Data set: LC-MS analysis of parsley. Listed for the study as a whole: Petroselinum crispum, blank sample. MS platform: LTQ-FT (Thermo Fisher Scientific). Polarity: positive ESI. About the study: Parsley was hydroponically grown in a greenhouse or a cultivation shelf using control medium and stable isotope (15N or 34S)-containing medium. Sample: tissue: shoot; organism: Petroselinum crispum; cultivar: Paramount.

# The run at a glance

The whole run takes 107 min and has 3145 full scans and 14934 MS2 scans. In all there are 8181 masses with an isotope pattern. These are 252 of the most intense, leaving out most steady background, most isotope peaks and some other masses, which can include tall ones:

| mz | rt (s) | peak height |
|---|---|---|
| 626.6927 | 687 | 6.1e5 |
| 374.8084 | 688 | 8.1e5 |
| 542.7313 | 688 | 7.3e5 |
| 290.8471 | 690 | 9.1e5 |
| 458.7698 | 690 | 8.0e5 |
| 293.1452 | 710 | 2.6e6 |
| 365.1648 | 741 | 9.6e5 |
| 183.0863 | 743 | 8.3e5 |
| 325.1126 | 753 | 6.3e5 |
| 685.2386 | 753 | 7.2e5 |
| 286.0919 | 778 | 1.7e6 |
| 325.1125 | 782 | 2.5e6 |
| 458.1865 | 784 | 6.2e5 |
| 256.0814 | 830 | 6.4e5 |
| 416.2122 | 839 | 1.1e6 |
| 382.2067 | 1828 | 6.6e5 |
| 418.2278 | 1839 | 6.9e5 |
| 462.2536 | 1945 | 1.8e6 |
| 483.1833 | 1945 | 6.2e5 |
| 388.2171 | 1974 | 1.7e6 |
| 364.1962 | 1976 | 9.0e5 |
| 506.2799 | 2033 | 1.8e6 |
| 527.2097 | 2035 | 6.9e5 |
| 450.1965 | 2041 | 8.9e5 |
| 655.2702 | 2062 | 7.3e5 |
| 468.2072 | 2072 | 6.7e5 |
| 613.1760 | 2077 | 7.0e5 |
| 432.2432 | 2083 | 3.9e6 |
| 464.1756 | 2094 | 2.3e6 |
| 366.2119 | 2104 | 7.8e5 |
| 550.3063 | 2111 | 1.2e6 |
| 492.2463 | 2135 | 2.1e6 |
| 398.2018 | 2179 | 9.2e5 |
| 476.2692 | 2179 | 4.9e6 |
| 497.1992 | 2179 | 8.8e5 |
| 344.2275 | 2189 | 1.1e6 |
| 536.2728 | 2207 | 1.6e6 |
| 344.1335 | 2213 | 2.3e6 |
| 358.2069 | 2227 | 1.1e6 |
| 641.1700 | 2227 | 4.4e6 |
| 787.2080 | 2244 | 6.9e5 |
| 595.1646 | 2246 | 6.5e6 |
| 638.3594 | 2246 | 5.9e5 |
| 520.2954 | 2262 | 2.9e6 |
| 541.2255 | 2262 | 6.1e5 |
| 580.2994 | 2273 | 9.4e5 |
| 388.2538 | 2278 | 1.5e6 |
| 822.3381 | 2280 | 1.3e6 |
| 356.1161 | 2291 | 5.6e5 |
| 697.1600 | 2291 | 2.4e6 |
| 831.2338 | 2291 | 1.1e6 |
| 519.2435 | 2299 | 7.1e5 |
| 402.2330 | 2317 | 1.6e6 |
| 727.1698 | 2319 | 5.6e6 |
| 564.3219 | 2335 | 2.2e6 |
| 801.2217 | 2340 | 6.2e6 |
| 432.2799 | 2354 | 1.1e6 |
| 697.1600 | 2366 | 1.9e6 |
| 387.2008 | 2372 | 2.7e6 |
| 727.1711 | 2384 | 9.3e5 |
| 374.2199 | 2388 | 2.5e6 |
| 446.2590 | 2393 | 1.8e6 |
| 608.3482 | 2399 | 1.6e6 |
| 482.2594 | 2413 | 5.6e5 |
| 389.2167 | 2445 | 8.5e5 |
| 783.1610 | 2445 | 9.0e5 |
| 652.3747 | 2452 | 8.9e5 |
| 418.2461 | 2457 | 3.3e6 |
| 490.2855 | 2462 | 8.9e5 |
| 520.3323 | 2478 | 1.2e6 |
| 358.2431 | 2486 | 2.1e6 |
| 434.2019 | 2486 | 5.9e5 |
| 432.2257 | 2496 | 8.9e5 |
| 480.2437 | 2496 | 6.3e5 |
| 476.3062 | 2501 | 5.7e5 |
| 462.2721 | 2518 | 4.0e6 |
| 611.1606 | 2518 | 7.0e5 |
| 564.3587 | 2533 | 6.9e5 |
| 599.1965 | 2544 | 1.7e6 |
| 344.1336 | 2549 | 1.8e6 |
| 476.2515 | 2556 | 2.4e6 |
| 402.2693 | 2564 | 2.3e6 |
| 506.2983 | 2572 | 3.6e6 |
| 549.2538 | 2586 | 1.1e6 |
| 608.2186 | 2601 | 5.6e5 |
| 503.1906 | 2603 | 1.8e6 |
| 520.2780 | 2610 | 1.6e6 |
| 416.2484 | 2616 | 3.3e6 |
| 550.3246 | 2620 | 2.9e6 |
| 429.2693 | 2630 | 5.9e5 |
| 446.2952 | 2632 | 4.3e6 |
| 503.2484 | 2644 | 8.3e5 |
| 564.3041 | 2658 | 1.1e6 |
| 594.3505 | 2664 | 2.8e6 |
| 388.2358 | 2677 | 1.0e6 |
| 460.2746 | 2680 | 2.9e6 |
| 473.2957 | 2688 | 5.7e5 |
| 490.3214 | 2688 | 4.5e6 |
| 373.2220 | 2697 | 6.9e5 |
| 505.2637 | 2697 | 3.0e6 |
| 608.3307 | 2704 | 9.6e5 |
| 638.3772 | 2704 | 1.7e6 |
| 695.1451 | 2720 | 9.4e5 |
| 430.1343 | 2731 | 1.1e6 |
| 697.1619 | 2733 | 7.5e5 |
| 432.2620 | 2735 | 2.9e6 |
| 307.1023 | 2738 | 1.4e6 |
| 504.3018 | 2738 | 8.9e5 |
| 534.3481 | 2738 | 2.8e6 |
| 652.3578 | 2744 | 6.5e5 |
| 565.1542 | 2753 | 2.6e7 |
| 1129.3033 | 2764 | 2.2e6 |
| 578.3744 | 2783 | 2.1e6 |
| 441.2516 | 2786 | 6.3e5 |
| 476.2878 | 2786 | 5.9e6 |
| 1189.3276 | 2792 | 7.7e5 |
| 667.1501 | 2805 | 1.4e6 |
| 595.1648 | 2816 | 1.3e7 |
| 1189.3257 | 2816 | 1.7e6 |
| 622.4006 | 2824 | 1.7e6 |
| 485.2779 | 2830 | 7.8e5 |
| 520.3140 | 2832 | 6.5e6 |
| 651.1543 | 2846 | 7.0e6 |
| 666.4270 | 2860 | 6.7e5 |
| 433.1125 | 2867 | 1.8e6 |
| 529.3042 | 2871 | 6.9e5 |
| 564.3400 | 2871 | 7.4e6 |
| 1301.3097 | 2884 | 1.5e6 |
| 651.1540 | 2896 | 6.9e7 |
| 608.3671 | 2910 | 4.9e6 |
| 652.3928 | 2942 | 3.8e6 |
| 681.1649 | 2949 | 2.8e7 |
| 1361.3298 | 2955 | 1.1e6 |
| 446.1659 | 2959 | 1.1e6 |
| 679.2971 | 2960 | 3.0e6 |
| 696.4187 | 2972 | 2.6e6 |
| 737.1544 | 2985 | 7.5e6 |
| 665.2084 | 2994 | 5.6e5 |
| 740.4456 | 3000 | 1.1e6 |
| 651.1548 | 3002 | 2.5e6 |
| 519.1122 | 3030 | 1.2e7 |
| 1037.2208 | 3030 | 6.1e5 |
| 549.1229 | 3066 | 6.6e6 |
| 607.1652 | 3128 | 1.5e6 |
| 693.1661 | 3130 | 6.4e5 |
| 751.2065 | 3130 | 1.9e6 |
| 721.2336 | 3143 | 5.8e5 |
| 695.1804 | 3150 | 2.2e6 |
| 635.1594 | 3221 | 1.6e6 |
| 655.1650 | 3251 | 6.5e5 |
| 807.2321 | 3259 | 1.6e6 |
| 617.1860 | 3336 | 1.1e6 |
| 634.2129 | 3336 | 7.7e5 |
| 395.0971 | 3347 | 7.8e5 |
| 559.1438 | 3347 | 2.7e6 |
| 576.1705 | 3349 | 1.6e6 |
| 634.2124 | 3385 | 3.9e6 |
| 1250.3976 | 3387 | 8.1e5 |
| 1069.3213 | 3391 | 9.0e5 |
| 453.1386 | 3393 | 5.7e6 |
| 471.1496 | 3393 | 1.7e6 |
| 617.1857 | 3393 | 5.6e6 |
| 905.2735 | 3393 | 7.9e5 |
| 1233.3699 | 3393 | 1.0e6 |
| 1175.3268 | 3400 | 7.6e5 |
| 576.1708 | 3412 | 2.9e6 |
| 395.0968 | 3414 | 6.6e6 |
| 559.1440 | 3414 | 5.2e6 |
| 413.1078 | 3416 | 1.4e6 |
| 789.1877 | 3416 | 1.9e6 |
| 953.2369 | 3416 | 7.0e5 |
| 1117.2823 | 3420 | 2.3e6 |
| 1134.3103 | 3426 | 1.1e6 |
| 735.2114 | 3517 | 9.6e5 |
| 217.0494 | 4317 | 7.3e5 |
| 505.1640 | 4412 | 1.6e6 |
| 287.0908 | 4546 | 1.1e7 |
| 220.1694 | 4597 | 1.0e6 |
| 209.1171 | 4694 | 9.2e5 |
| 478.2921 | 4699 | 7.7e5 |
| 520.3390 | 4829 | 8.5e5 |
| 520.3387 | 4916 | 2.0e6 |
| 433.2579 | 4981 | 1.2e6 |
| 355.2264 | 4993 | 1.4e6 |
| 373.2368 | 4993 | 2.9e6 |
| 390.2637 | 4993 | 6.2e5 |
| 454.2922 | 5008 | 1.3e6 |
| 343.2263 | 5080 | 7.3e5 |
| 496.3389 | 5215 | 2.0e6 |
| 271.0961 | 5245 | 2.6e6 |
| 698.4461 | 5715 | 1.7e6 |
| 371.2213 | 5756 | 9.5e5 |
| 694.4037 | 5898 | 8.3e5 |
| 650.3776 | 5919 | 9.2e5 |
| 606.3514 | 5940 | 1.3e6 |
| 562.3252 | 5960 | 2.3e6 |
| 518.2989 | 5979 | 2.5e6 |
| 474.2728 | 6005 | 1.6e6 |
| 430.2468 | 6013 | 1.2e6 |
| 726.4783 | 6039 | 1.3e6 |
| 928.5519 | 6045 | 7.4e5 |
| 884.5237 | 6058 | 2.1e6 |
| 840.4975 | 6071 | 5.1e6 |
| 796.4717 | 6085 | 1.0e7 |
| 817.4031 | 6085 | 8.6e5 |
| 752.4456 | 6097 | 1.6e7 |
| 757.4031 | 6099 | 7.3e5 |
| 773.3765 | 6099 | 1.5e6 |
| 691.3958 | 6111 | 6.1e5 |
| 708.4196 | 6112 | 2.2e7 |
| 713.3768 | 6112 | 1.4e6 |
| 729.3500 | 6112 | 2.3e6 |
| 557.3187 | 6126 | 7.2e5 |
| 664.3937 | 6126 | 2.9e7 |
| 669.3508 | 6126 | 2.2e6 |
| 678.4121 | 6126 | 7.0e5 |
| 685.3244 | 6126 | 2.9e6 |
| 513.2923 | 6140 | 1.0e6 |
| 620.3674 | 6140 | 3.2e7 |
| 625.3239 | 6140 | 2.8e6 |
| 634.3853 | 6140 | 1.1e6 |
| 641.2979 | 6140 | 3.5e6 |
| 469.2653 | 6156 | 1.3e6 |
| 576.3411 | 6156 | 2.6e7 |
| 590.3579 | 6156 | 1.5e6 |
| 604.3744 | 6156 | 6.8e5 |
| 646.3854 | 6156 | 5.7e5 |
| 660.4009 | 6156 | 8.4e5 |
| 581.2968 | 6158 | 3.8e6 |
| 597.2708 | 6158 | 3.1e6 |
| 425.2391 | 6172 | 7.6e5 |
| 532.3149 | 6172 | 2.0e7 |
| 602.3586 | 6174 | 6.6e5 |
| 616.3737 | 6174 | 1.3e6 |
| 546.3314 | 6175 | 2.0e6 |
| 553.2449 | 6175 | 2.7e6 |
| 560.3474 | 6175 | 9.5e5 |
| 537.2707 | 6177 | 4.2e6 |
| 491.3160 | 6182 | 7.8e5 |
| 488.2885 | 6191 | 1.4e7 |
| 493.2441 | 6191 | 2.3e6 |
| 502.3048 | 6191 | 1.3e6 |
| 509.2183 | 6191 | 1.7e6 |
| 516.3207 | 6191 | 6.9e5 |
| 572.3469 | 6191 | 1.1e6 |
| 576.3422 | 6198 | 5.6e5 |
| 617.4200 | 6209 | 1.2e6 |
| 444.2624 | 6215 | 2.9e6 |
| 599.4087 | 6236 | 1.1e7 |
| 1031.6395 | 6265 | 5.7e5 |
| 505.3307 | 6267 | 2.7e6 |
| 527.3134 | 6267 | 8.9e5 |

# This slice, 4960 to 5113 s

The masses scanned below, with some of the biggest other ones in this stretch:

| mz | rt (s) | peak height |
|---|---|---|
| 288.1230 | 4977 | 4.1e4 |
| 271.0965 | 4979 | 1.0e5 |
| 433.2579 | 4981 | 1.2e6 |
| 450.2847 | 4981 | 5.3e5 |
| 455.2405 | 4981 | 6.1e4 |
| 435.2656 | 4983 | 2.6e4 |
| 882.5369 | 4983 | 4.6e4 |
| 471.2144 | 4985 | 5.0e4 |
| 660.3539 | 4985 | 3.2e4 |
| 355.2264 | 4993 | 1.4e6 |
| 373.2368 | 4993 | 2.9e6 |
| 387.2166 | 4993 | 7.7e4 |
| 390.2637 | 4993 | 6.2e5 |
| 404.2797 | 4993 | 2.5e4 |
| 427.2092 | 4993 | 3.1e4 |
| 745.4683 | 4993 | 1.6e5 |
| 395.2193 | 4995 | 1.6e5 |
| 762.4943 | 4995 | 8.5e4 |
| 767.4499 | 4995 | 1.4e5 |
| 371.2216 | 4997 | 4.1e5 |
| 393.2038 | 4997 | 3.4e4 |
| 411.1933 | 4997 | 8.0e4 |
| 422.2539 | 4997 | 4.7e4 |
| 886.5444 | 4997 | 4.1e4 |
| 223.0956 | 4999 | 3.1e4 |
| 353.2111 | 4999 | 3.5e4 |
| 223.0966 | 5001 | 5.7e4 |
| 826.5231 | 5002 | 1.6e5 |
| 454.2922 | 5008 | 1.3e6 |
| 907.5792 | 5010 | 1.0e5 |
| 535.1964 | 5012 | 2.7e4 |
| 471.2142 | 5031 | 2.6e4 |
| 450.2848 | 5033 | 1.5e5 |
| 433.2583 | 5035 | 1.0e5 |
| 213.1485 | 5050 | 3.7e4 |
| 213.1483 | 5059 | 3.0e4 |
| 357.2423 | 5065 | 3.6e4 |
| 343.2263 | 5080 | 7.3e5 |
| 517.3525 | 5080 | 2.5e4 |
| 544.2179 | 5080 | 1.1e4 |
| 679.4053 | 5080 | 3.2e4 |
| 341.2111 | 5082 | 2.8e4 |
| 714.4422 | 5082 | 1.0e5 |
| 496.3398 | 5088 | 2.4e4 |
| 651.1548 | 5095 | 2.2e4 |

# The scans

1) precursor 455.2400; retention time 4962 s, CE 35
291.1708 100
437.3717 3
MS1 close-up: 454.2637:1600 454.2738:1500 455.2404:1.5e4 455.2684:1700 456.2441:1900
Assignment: Best ion formula, uncertain: C25H36NaO6+. This scan alone may not settle the call.
Peak formulas, by exact mass: 291.1708 C19H24NaO+ loss of C6H12O5

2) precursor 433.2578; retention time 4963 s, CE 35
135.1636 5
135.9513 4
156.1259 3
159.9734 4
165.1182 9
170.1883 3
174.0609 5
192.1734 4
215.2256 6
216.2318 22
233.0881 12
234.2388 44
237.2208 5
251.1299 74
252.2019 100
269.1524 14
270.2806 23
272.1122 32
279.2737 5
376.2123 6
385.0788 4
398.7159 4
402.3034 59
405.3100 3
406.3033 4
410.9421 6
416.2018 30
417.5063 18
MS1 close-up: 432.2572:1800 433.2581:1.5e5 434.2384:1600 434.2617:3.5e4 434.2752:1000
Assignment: Elutes with scan 1, and the two masses fit one molecule, C25H36O6, as [M+Na]+ there and [M+H]+ here. The ion is then C25H37O6+.

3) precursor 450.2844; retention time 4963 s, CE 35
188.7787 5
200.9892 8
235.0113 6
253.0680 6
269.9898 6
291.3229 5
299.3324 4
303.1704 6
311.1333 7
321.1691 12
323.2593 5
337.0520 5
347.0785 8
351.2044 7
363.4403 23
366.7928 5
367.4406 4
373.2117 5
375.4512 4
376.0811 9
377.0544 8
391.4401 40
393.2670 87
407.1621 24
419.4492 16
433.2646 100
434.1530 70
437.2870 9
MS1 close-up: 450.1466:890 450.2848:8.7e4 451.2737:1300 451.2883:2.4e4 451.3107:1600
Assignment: Comes out with scan 1, and together they fit one molecule, C25H36O6, as [M+Na]+ there and [M+NH4]+ here. That would make the ion C25H40NO6+.

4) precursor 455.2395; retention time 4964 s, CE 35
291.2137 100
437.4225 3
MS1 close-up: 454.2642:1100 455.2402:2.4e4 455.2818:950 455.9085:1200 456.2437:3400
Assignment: Best ion formula, uncertain: C25H36NaO6+. This scan alone may not settle the call.

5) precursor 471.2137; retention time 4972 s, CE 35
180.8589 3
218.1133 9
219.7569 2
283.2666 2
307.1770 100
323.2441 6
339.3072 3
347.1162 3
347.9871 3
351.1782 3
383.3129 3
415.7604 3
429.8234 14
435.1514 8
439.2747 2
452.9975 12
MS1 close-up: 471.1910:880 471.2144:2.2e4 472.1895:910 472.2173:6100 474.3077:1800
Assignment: Comes out with scan 1, and together they fit one molecule, C25H36O6, as [M+Na]+ there and [M+K]+ here. So this ion is probably C25H36KO6+.

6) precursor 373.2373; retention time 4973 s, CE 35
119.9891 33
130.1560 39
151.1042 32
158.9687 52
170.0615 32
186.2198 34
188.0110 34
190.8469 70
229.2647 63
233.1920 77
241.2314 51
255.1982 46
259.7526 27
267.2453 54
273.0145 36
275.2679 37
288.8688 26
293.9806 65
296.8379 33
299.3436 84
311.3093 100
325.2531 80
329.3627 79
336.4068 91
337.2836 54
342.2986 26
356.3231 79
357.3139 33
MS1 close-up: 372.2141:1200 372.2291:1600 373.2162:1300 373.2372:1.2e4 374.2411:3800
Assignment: Best ion formula, uncertain: C23H33O4+. Some main peaks are unassigned, so the spectrum may be mixed.

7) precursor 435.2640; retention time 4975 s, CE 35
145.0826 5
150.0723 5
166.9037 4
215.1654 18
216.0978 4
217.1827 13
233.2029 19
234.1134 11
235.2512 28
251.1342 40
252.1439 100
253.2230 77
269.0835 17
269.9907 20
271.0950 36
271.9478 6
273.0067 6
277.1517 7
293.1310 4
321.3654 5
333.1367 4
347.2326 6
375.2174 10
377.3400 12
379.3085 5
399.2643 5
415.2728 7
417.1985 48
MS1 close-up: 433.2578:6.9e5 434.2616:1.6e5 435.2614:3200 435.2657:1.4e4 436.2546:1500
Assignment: Best ion formula, uncertain: C27H35N2O3+. Some main peaks are unassigned, so the spectrum may be mixed.

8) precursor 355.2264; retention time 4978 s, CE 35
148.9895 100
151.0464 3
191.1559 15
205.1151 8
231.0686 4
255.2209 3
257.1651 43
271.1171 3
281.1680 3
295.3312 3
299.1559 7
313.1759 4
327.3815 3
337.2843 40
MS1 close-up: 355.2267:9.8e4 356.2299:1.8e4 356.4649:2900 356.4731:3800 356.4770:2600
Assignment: The ion is C23H31O3+. This scan alone may not settle the call. Some main peaks are unassigned, so the spectrum may be mixed.

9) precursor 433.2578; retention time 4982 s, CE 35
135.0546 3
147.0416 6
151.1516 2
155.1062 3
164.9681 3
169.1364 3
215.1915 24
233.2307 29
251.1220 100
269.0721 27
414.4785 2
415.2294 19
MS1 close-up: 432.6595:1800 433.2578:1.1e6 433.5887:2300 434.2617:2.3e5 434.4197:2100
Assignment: This mass peaks at the same time as that of scan 1, and the two masses fit one molecule, C25H36O6, as [M+Na]+ there and [M+H]+ here. So this ion is probably C25H37O6+.

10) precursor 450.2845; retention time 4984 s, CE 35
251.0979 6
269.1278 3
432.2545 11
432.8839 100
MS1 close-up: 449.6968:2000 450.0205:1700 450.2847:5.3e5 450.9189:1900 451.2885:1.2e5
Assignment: This mass peaks at the same time as that of scan 1, and the two masses fit one molecule, C25H36O6, as [M+Na]+ there and [M+NH4]+ here. So this ion is probably C25H40NO6+.

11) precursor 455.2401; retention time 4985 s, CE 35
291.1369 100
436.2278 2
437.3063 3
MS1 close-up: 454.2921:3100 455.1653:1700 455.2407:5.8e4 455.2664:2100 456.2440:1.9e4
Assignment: Best ion formula, uncertain: C25H36NaO6+. This ion alone may not settle the call.
Peak formulas, by exact mass: 291.1369 C18H20NaO2+ loss of C7H16O4

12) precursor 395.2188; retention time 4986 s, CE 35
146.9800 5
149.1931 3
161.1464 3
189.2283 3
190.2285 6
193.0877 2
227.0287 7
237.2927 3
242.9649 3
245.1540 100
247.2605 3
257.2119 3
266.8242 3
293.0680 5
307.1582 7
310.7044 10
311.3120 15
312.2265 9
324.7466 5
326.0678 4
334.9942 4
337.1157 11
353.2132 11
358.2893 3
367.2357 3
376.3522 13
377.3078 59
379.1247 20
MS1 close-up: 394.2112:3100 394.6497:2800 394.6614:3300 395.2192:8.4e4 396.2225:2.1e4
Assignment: This mass peaks at the same time as that of scan 6, and the two masses fit one molecule, C23H32O4, as [M+H]+ there and [M+Na]+ here. That would make the ion C23H32NaO4+.

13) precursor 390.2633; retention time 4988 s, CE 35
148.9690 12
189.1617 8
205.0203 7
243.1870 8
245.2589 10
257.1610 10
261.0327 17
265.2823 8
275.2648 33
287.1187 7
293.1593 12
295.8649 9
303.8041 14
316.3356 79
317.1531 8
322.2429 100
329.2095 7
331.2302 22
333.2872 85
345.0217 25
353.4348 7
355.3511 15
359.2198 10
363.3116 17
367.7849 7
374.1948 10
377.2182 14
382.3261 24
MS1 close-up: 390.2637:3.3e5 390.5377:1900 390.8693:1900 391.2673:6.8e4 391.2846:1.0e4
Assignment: Best ion formula, uncertain: C23H36NO4+. Some main peaks are unassigned, so the spectrum may be mixed.

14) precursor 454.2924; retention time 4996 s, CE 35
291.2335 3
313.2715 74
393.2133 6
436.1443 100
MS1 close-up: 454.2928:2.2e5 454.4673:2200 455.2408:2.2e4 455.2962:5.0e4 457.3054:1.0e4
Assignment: Best ion formula, uncertain: C21H45NO7P+. Some main peaks are unassigned, so the spectrum may be mixed.

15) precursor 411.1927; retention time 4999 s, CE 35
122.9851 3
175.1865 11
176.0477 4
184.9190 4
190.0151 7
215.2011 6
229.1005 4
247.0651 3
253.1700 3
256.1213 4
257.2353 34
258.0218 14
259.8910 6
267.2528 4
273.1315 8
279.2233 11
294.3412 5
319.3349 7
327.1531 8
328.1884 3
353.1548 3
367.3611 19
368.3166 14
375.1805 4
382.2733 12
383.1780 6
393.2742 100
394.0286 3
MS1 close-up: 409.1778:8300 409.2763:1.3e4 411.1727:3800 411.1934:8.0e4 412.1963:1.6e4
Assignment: This mass peaks at the same time as that of scan 6, and the two masses fit one molecule, C23H32O4, as [M+H]+ there and [M+K]+ here. So this ion is probably C23H32KO4+.

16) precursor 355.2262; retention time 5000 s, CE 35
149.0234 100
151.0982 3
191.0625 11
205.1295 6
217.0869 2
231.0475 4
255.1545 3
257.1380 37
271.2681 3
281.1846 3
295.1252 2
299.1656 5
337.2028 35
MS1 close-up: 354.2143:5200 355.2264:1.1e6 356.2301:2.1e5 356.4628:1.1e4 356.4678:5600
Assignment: The ion is C23H31O3+. This ion alone may not settle the call.
Peak formulas, by exact mass: 299.1656 C19H23O3+ loss of C4H8; 149.0234 C8H5O3+

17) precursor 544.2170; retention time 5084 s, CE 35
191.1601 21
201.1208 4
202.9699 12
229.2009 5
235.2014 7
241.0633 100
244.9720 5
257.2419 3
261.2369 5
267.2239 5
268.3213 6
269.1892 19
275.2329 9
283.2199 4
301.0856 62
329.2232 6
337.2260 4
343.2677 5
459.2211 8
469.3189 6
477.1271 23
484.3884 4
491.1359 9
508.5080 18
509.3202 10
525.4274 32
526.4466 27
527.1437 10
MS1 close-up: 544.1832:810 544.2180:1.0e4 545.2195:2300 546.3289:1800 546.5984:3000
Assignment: Best ion formula, uncertain: C28H34NO10+. This scan alone may not settle the call. Some main peaks are unassigned, so the spectrum may be mixed.

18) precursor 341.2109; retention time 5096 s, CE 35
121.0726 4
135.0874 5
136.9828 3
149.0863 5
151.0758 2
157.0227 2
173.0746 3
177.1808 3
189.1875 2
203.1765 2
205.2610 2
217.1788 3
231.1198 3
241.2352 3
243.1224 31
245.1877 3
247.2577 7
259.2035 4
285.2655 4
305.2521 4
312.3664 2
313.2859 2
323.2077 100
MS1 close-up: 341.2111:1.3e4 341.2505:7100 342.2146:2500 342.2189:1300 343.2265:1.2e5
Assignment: Best ion formula, uncertain: C22H29O3+. Some main peaks are unassigned, so the spectrum may be mixed.

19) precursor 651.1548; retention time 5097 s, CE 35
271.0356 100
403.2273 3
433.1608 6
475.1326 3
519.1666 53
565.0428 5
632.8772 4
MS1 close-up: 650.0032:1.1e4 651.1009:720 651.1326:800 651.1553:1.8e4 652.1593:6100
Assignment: The ion is C29H31O17+. This scan alone may not settle the call. Some main peaks are unassigned, so the spectrum may be mixed.

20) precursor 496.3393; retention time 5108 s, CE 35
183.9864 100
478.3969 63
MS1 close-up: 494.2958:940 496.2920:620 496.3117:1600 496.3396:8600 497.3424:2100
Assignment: The ion is C24H51NO7P+. This scan alone may not settle the call.

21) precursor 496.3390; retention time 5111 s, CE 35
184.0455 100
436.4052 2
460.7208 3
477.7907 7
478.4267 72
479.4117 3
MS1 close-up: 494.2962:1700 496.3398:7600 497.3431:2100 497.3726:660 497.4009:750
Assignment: The ion is C24H51NO7P+. This scan alone may not settle the call.

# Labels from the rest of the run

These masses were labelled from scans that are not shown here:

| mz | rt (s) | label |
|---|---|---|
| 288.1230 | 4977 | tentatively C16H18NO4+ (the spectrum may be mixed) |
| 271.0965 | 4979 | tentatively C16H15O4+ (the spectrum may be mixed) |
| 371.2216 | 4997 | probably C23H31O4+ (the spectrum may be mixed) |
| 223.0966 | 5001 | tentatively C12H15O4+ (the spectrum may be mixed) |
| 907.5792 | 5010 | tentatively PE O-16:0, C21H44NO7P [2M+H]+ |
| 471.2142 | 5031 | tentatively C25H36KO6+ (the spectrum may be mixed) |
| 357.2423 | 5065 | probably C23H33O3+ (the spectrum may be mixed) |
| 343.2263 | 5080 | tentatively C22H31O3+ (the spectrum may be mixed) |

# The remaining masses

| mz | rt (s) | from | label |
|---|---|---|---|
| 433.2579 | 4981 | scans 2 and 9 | probably C25H37O6+ (the spectrum may be mixed), which with 455.2405, 471.2144 and 882.5369 fits [M+H]+ of C25H36O6 |
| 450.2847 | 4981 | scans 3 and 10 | tentatively C25H40NO6+ |
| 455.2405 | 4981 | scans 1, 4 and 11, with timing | probably [M+Na]+ of the molecule that gives 433.2579 (C25H36O6) |
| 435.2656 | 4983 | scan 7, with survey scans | probably an isotope peak of 433.2579, and not the ion that its scan alone suggests |
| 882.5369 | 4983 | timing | probably [2M+NH4]+ of the molecule that gives 433.2579 (C25H36O6) |
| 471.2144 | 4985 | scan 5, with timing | probably [M+K]+ of the molecule that gives 433.2579 (C25H36O6) |
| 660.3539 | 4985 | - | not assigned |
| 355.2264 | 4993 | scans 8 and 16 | probably C23H31O3+ (the spectrum may be mixed) |
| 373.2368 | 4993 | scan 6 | tentatively C23H33O4+ (the spectrum may be mixed), which with 395.2193, 411.1933, 745.4683, 767.4499 and 762.4943 fits [M+H]+ of C23H32O4 |
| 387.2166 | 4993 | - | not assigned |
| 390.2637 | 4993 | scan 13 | tentatively C23H36NO4+ (the spectrum may be mixed) |
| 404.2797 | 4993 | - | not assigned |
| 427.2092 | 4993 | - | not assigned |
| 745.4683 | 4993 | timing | probably [2M+H]+ of the molecule that gives 373.2368 (tentatively C23H32O4) |
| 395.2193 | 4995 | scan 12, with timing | probably [M+Na]+ of the molecule that gives 373.2368 (tentatively C23H32O4) |
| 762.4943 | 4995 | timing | probably [2M+NH4]+ of the molecule that gives 373.2368 (tentatively C23H32O4) |
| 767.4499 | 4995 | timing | probably [2M+Na]+ of the molecule that gives 373.2368 (tentatively C23H32O4) |
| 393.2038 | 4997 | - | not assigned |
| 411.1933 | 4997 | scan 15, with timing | probably [M+K]+ of the molecule that gives 373.2368 (tentatively C23H32O4) |
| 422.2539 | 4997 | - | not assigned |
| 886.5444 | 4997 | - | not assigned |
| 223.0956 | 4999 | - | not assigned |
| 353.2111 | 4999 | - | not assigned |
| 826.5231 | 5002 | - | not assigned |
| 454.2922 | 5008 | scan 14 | tentatively C21H45NO7P+ (the spectrum may be mixed) |
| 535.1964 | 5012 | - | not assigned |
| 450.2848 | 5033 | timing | probably [M+NH4]+ of the molecule that gives 471.2142 (tentatively C25H36O6) |
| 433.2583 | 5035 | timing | probably [M+H]+ of the molecule that gives 471.2142 (tentatively C25H36O6) |
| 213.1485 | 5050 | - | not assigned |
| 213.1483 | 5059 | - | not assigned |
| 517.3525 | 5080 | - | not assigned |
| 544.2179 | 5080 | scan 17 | tentatively C28H34NO10+ (the spectrum may be mixed) |
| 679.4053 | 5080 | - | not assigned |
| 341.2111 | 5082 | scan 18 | tentatively C22H29O3+ (the spectrum may be mixed) |
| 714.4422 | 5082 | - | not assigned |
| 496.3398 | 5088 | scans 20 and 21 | probably C24H51NO7P+ |
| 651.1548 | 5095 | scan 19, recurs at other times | probably C29H31O17+ (the spectrum may be mixed) (perhaps background, or a peak's tail) |

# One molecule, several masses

- At 4981 s, 4 masses probably come from one molecule, C25H36O6: 433.2579 [M+H]+, 455.2405 [M+Na]+, 471.2144 [M+K]+ and 882.5369 [2M+NH4]+.
- At 4993 s, 6 masses probably come from one molecule, C23H32O4: 373.2368 [M+H]+, 395.2193 [M+Na]+, 411.1933 [M+K]+, 745.4683 [2M+H]+, 767.4499 [2M+Na]+ and 762.4943 [2M+NH4]+.
- At 5031 s, 3 masses probably come from one molecule, C25H36O6: 471.2142 [M+K]+, 433.2583 [M+H]+ and 450.2848 [M+NH4]+.